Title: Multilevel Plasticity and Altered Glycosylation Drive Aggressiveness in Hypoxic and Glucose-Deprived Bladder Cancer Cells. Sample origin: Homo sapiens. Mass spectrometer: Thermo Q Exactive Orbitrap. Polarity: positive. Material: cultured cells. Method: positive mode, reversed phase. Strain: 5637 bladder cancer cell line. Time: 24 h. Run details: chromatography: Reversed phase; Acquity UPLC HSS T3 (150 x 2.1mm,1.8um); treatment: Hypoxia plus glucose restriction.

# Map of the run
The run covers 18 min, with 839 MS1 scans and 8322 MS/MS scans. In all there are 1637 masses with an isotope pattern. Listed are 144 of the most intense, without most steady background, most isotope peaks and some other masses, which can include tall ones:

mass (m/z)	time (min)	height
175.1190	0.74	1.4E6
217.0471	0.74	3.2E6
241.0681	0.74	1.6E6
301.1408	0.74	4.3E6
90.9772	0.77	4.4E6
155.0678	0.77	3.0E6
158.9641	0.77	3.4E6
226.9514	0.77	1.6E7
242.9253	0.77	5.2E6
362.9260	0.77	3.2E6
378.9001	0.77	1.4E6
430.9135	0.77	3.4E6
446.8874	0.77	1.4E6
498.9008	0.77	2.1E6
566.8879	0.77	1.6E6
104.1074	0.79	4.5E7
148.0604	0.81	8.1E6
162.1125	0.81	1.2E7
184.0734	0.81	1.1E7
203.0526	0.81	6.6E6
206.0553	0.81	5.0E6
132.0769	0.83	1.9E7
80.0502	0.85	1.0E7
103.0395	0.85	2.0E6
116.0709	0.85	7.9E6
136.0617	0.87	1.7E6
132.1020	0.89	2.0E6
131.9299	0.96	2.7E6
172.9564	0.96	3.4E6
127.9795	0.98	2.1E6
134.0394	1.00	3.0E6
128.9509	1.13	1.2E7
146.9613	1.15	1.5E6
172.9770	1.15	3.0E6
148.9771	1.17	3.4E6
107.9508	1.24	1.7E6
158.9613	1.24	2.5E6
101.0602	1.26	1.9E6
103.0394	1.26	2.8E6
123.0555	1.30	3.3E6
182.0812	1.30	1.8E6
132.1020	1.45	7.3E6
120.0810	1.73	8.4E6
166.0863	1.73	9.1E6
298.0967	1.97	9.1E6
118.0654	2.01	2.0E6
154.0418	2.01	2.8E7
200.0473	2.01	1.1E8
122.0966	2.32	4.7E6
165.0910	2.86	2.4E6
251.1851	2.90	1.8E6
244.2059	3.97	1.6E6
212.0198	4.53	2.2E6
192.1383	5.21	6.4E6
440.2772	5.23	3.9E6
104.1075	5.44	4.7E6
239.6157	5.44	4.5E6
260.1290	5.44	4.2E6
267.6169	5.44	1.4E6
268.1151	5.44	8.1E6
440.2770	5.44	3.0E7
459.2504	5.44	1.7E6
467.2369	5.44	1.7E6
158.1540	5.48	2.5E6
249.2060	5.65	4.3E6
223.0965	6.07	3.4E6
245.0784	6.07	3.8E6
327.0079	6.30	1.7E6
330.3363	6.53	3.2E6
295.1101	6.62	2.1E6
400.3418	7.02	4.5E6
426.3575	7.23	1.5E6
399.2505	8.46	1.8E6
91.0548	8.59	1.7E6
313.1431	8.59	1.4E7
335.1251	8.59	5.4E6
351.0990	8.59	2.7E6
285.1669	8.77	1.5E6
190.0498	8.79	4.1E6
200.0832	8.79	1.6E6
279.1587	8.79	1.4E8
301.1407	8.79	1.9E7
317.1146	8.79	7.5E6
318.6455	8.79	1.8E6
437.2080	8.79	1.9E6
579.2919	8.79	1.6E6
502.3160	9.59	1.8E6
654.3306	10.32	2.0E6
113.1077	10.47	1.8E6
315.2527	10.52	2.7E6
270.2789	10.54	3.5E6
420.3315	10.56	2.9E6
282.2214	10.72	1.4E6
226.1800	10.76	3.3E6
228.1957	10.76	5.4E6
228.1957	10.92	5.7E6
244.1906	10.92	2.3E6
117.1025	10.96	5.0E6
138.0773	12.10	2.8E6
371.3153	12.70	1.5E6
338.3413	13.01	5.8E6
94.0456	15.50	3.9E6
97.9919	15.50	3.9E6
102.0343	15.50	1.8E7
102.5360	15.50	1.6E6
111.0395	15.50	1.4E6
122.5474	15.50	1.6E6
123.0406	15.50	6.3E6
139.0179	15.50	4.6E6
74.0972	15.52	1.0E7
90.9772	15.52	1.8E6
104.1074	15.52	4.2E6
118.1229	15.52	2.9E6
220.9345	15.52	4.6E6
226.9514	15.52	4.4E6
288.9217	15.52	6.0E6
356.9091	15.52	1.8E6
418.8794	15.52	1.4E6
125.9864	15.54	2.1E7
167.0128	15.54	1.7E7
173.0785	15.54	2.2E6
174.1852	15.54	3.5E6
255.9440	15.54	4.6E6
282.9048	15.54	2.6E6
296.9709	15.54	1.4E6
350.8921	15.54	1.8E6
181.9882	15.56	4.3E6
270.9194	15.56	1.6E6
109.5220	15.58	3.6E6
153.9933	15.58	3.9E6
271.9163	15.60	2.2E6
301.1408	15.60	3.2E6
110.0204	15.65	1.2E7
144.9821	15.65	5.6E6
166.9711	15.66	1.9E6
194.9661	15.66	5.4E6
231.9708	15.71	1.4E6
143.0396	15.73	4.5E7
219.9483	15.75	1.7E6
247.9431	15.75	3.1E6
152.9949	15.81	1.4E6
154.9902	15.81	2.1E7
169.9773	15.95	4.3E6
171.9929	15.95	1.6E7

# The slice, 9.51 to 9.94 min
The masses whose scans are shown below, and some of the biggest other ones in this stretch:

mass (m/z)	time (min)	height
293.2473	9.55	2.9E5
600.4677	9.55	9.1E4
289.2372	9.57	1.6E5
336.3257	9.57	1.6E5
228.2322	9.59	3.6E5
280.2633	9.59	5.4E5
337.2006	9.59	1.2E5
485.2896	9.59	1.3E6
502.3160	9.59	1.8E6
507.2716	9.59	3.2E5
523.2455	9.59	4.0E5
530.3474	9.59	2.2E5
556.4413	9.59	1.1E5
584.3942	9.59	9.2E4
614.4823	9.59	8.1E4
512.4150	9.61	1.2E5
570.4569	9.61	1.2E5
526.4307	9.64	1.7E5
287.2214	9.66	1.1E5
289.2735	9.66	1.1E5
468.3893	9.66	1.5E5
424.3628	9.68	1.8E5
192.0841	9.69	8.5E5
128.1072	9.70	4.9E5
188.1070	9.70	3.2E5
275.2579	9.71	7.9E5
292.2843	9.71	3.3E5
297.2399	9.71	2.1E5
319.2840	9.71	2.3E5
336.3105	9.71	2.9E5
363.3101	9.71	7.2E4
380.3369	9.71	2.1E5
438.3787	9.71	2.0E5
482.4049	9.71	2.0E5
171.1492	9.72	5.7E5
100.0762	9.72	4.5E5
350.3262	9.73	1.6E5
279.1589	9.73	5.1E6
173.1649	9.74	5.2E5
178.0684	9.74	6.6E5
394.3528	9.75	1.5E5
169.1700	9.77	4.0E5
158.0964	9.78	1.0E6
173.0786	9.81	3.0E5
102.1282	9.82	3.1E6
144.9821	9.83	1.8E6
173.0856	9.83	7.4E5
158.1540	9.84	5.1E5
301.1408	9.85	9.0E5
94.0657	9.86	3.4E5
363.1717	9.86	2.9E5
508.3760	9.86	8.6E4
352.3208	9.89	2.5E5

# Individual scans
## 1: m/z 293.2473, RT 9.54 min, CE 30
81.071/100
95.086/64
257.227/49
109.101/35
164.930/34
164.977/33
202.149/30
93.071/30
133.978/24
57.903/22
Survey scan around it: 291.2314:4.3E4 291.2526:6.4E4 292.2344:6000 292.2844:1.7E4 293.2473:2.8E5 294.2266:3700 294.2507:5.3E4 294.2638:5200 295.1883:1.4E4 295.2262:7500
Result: The ion is C19H33O2+. Confidence 0.96.
Assigned peaks:
  257.227 C19H29+ loss of 2 H2O
  109.101 C8H13+
  95.086 C7H11+
  93.071 C7H9+
  81.071 C6H9+

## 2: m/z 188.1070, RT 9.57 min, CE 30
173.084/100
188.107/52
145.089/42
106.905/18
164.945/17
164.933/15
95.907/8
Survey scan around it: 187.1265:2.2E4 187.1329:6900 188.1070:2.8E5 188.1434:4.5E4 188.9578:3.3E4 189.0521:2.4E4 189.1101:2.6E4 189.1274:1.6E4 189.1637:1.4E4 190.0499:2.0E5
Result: The ion is C12H14NO+. Confidence 0.96.
Assigned peaks:
  188.107 precursor
  173.084 C11H11NO+•
  145.089 C10H11N+•

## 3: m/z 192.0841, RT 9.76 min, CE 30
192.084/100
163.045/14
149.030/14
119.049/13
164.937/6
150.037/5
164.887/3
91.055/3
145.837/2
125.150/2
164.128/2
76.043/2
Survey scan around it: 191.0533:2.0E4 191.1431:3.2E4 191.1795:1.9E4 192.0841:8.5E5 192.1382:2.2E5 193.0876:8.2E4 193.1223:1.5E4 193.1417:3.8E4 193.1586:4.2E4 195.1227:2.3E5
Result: Best ion formula, uncertain: C11H14NS+. This spectrum alone may not be enough to confirm it. Confidence 0.84.
Assigned peaks:
  192.084 precursor
  163.045 C9H9NS+•
  150.037 C8H8NS+ loss of C3H6
  149.030 C8H7NS+•
  91.055 C7H7+

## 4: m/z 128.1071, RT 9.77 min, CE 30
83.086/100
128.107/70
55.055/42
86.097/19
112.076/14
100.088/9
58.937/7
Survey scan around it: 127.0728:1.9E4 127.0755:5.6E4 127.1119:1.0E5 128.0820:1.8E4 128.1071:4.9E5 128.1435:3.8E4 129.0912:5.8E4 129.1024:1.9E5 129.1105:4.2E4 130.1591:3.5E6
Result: [M+H]+ of C7H13NO; best candidate, uncertain: N-Cyclohexylformamide, O=CNC1CCCCC1. Confidence 0.54.
Structure candidates for C7H13NO [M+H]+, most likely first:
  N-Cyclohexylformamide, O=CNC1CCCCC1 0.54
  Cyclohexanecarboxamide, NC(=O)C1CCCCC1 0.04
  something else 0.42
Assigned peaks:
  128.107 precursor
  112.076 C6H10NO+ loss of CH4
  86.097 C5H12N+ loss of C2H2O
  83.086 C6H11+ loss of CH3NO
  55.055 C4H7+ loss of C3H7NO

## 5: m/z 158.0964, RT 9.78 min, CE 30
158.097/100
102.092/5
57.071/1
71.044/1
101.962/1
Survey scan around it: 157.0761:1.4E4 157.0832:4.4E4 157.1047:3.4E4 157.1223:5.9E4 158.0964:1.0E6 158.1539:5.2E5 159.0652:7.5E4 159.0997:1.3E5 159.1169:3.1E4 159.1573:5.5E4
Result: Best ion formula, uncertain: C11H12N+. A better scan would help confirm this.

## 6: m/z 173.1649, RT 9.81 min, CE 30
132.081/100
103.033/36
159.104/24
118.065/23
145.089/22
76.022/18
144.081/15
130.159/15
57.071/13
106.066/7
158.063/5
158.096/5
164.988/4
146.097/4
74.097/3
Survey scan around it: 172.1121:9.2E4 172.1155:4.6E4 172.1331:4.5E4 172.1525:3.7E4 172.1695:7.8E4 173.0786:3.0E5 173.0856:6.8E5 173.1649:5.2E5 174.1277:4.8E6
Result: Best ion formula, uncertain: C9H21N2O+. This spectrum alone may not be enough to confirm it. Some main peaks are unassigned, so the spectrum may be mixed. The spectrum may be mixed.

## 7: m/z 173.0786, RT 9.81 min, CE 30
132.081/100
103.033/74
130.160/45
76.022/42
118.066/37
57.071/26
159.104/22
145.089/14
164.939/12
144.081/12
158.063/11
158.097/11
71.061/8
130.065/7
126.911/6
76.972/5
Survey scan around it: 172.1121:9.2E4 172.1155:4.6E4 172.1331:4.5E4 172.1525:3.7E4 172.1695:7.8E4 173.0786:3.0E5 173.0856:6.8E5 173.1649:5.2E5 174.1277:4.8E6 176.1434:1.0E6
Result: Low-mass fragments fit 71.061 C3H7N2+, 57.071 C4H9+. The spectrum may be mixed.

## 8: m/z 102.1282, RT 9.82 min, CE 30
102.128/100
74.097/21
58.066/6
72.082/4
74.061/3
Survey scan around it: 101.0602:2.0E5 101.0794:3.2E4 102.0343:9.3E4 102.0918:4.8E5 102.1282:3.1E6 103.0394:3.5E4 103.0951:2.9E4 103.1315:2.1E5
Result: Likely Triethylamine, CCN(CC)CC (C6H15N, [M+H]+). Confidence 0.77. Likely class: Organonitrogen compounds.
Structure candidates for C6H15N [M+H]+, most likely first:
  Triethylamine, CCN(CC)CC 0.77
  something else 0.23
Assigned peaks:
  102.128 precursor
  74.097 C4H12N+ loss of C2H4
  72.082 C4H10N+ loss of C2H6
  58.066 C3H8N+ loss of C3H8

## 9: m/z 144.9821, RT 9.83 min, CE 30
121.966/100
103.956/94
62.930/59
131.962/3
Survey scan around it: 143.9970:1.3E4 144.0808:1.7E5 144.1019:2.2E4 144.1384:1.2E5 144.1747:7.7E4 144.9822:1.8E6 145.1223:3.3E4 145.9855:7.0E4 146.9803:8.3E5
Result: Likely inorganic or metal-containing ion. Confidence 0.80.

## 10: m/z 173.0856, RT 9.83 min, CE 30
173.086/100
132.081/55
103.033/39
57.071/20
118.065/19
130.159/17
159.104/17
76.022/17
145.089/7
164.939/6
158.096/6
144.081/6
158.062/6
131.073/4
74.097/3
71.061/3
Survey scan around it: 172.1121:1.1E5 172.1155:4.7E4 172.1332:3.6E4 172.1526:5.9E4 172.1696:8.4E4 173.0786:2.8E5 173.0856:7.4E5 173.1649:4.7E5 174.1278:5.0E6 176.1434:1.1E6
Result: Best ion formula, uncertain: C6H13N4S+. The spectrum may be mixed.

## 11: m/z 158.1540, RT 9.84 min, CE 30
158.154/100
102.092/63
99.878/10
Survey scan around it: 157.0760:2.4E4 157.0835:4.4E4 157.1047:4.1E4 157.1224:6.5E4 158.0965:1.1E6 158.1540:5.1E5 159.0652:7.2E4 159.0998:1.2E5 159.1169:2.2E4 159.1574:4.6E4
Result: Ion C9H20NO+, likely [M+H]+ of C9H19NO; structure open. A better scan would help confirm this. Confidence 0.73. The spectrum may be mixed.
Structure candidates for C9H19NO [M+H]+, most likely first:
  N-tert-butyl-2,2-dimethylpropanamide, CC(C)(C)NC(=O)C(C)(C)C 0.11
  N,N-dibutylformamide, CCCCN(C=O)CCCC 0.06
  3-(tert-butylamino)pentan-2-one, CCC(NC(C)(C)C)C(C)=O 0.04
  something else 0.79
Assigned peaks:
  158.154 precursor
  102.092 C5H12NO+ loss of C4H8

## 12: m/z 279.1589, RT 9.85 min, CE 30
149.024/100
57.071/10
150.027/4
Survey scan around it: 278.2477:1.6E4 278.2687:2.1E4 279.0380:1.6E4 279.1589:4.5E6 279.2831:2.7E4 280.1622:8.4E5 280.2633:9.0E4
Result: [M+H]+ of C16H22O4; a weak lead is Dibutyl phthalate, CCCCOC(=O)c1ccccc1C(=O)OCCCC or something close to it. Confidence 0.68. Likely class: Benzene and substituted derivatives.
Assigned peaks:
  149.024 C8H5O3+
  57.071 C4H9+

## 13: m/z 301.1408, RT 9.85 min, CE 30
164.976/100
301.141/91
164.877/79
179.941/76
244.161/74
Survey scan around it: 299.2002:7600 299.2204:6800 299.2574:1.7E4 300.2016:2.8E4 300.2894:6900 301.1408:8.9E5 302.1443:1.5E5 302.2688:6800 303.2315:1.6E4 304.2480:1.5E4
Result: Best ion formula, uncertain: C16H22NaO4+. Some main peaks are unassigned, so the spectrum may be mixed.

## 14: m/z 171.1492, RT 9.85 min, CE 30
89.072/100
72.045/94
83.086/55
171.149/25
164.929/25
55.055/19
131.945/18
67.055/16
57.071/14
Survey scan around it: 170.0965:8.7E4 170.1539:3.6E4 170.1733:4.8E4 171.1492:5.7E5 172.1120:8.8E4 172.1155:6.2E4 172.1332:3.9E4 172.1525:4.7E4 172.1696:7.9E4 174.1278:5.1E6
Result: Ion C9H19N2O+, likely [M+H]+ of C9H18N2O; structure open. Confidence 0.88.
Structure candidates for C9H18N2O [M+H]+, most likely first:
  3-Cyclohexyl-1,1-dimethylurea, CN(C)C(=O)NC1CCCCC1 0.16
  something else 0.84
Assigned peaks:
  171.149 precursor
  89.072 C3H9N2O+ loss of C6H10
  83.086 C6H11+ loss of C3H8N2O
  72.045 C3H6NO+ loss of C6H13N
  67.055 C5H7+
  57.071 C4H9+
  55.055 C4H7+

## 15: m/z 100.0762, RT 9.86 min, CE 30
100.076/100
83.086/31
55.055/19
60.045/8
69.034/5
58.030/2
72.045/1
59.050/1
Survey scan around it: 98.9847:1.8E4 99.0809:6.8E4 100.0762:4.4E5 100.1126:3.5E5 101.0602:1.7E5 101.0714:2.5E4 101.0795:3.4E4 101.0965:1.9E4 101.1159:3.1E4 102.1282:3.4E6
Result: Best ion formula, uncertain: C5H10NO+. Confidence 0.88.
Structure candidates for C5H9NO [M+H]+, most likely first:
  alpha-Valerolactam, CCCC1NC1=O 0.10
  something else 0.90
Assigned peaks:
  100.076 precursor
  72.045 C3H6NO+ loss of C2H4
  69.034 C4H5O+ loss of CH5N
  60.045 C2H6NO+ loss of C3H4
  59.050 C3H7O+ loss of C2H3N
  58.030 C2H4NO+ loss of C3H6
  55.055 C4H7+ loss of CH3NO

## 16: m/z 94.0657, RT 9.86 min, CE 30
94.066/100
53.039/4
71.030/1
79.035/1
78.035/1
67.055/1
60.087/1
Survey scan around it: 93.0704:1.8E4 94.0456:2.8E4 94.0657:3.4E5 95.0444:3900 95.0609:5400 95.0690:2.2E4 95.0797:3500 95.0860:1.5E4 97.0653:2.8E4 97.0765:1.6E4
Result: Precursor loses HCN to 67.055. Low-mass fragments fit 78.035 C5H4N+, 67.055 C5H7+, 53.039 C4H5+.

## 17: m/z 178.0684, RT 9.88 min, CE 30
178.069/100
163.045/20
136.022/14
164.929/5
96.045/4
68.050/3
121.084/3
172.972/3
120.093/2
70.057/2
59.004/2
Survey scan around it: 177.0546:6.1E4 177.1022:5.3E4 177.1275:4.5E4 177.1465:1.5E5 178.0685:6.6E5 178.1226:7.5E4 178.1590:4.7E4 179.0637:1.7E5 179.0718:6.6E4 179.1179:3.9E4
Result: The ion is C10H12NS+. A better scan would help confirm this. Confidence 0.97.
Assigned peaks:
  178.069 precursor
  163.045 C9H9NS+•
  136.022 C7H6NS+ loss of C3H6
  68.050 C4H6N+

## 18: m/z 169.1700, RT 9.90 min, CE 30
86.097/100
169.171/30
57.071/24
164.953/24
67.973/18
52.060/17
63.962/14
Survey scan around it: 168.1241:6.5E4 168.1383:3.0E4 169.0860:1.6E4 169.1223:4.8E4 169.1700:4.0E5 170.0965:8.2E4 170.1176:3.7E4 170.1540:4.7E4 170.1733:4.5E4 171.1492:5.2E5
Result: The ion is C10H21N2+. A better scan would help confirm this. Confidence 0.97.
Assigned peaks:
  169.171 precursor
  86.097 C5H12N+ loss of C5H9N
  57.071 C4H9+

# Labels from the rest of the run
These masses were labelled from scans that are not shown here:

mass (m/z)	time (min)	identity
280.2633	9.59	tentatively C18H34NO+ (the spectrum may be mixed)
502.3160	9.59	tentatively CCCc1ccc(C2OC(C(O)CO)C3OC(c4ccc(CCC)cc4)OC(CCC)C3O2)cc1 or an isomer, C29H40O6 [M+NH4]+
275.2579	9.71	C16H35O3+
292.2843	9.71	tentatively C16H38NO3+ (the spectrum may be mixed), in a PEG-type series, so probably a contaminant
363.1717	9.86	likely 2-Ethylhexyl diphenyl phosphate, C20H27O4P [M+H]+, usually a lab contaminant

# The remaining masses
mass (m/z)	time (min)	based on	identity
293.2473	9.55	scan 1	C19H33O2+
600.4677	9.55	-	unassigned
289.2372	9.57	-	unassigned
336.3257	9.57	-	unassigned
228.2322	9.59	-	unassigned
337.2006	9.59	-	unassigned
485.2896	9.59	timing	probably [M+H]+ of the molecule that gives 502.3160 (C29H40O6)
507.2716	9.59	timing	probably [M+Na]+ of the molecule that gives 502.3160 (C29H40O6)
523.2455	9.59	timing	probably [M+K]+ of the molecule that gives 502.3160 (C29H40O6)
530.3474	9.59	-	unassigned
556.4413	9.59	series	likely a PEG-type polymer or detergent, one of a series with steps of C2H4O
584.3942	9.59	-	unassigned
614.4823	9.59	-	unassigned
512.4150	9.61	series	likely a PEG-type polymer or detergent, one of a series with steps of C2H4O
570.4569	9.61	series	likely a PEG-type polymer or detergent, one of a series with steps of C2H4O
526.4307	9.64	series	likely a PEG-type polymer or detergent, one of a series with steps of C2H4O
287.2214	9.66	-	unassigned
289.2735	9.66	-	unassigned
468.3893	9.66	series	likely a PEG-type polymer or detergent, one of a series with steps of C2H4O
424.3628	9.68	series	likely a PEG-type polymer or detergent, one of a series with steps of C2H4O
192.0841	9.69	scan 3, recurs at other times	tentatively C11H14NS+ (perhaps background, or a peak's tail)
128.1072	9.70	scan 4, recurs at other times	tentatively N-Cyclohexylformamide, C7H13NO [M+H]+ (perhaps background, or a peak's tail)
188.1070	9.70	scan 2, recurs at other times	C12H14NO+ (perhaps background, or a peak's tail)
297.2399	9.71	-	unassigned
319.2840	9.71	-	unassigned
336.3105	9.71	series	likely a PEG-type polymer or detergent, one of a series with steps of C2H4O
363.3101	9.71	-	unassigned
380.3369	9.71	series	likely a PEG-type polymer or detergent, one of a series with steps of C2H4O
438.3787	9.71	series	likely a PEG-type polymer or detergent, one of a series with steps of C2H4O
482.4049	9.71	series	likely a PEG-type polymer or detergent, one of a series with steps of C2H4O
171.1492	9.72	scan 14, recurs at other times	probably C9H18N2O [M+H]+ (perhaps background, or a peak's tail)
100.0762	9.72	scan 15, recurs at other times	tentatively C5H10NO+ (perhaps background, or a peak's tail)
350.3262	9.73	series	likely a PEG-type polymer or detergent, one of a series with steps of C2H4O
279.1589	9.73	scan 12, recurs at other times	tentatively Dibutyl phthalate or an isomer, C16H22O4 [M+H]+, usually a lab contaminant (perhaps background, or a peak's tail)
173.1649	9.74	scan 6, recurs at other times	tentatively C9H21N2O+ (the spectrum may be mixed) (perhaps background, or a peak's tail)
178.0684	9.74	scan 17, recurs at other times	probably C10H12NS+ (perhaps background, or a peak's tail)
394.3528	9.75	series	likely a PEG-type polymer or detergent, one of a series with steps of C2H4O
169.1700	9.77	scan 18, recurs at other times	probably C10H21N2+ (perhaps background, or a peak's tail)
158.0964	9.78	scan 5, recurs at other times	tentatively C11H12N+ (perhaps background, or a peak's tail)
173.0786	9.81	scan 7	unassigned
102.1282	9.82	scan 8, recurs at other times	likely Triethylamine, C6H15N [M+H]+, usually a lab contaminant (perhaps background, or a peak's tail)
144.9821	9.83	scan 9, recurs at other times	probably an inorganic or metal-containing ion (perhaps background, or a peak's tail)
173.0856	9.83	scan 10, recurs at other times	tentatively C6H13N4S+ (the spectrum may be mixed) (perhaps background, or a peak's tail)
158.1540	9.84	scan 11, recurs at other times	probably C9H19NO [M+H]+ (the spectrum may be mixed) (perhaps background, or a peak's tail)
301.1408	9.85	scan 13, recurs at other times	tentatively C16H22NaO4+ (the spectrum may be mixed) (perhaps background, or a peak's tail)
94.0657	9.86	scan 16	unassigned
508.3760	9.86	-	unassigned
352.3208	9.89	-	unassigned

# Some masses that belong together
- At 9.59 min, 4 masses probably come from one molecule, tentatively CCCc1ccc(C2OC(C(O)CO)C3OC(c4ccc(CCC)cc4)OC(CCC)C3O2)cc1 or an isomer (C29H40O6): 502.3160 [M+NH4]+, 485.2896 [M+H]+, 507.2716 [M+Na]+ and 523.2455 [M+K]+.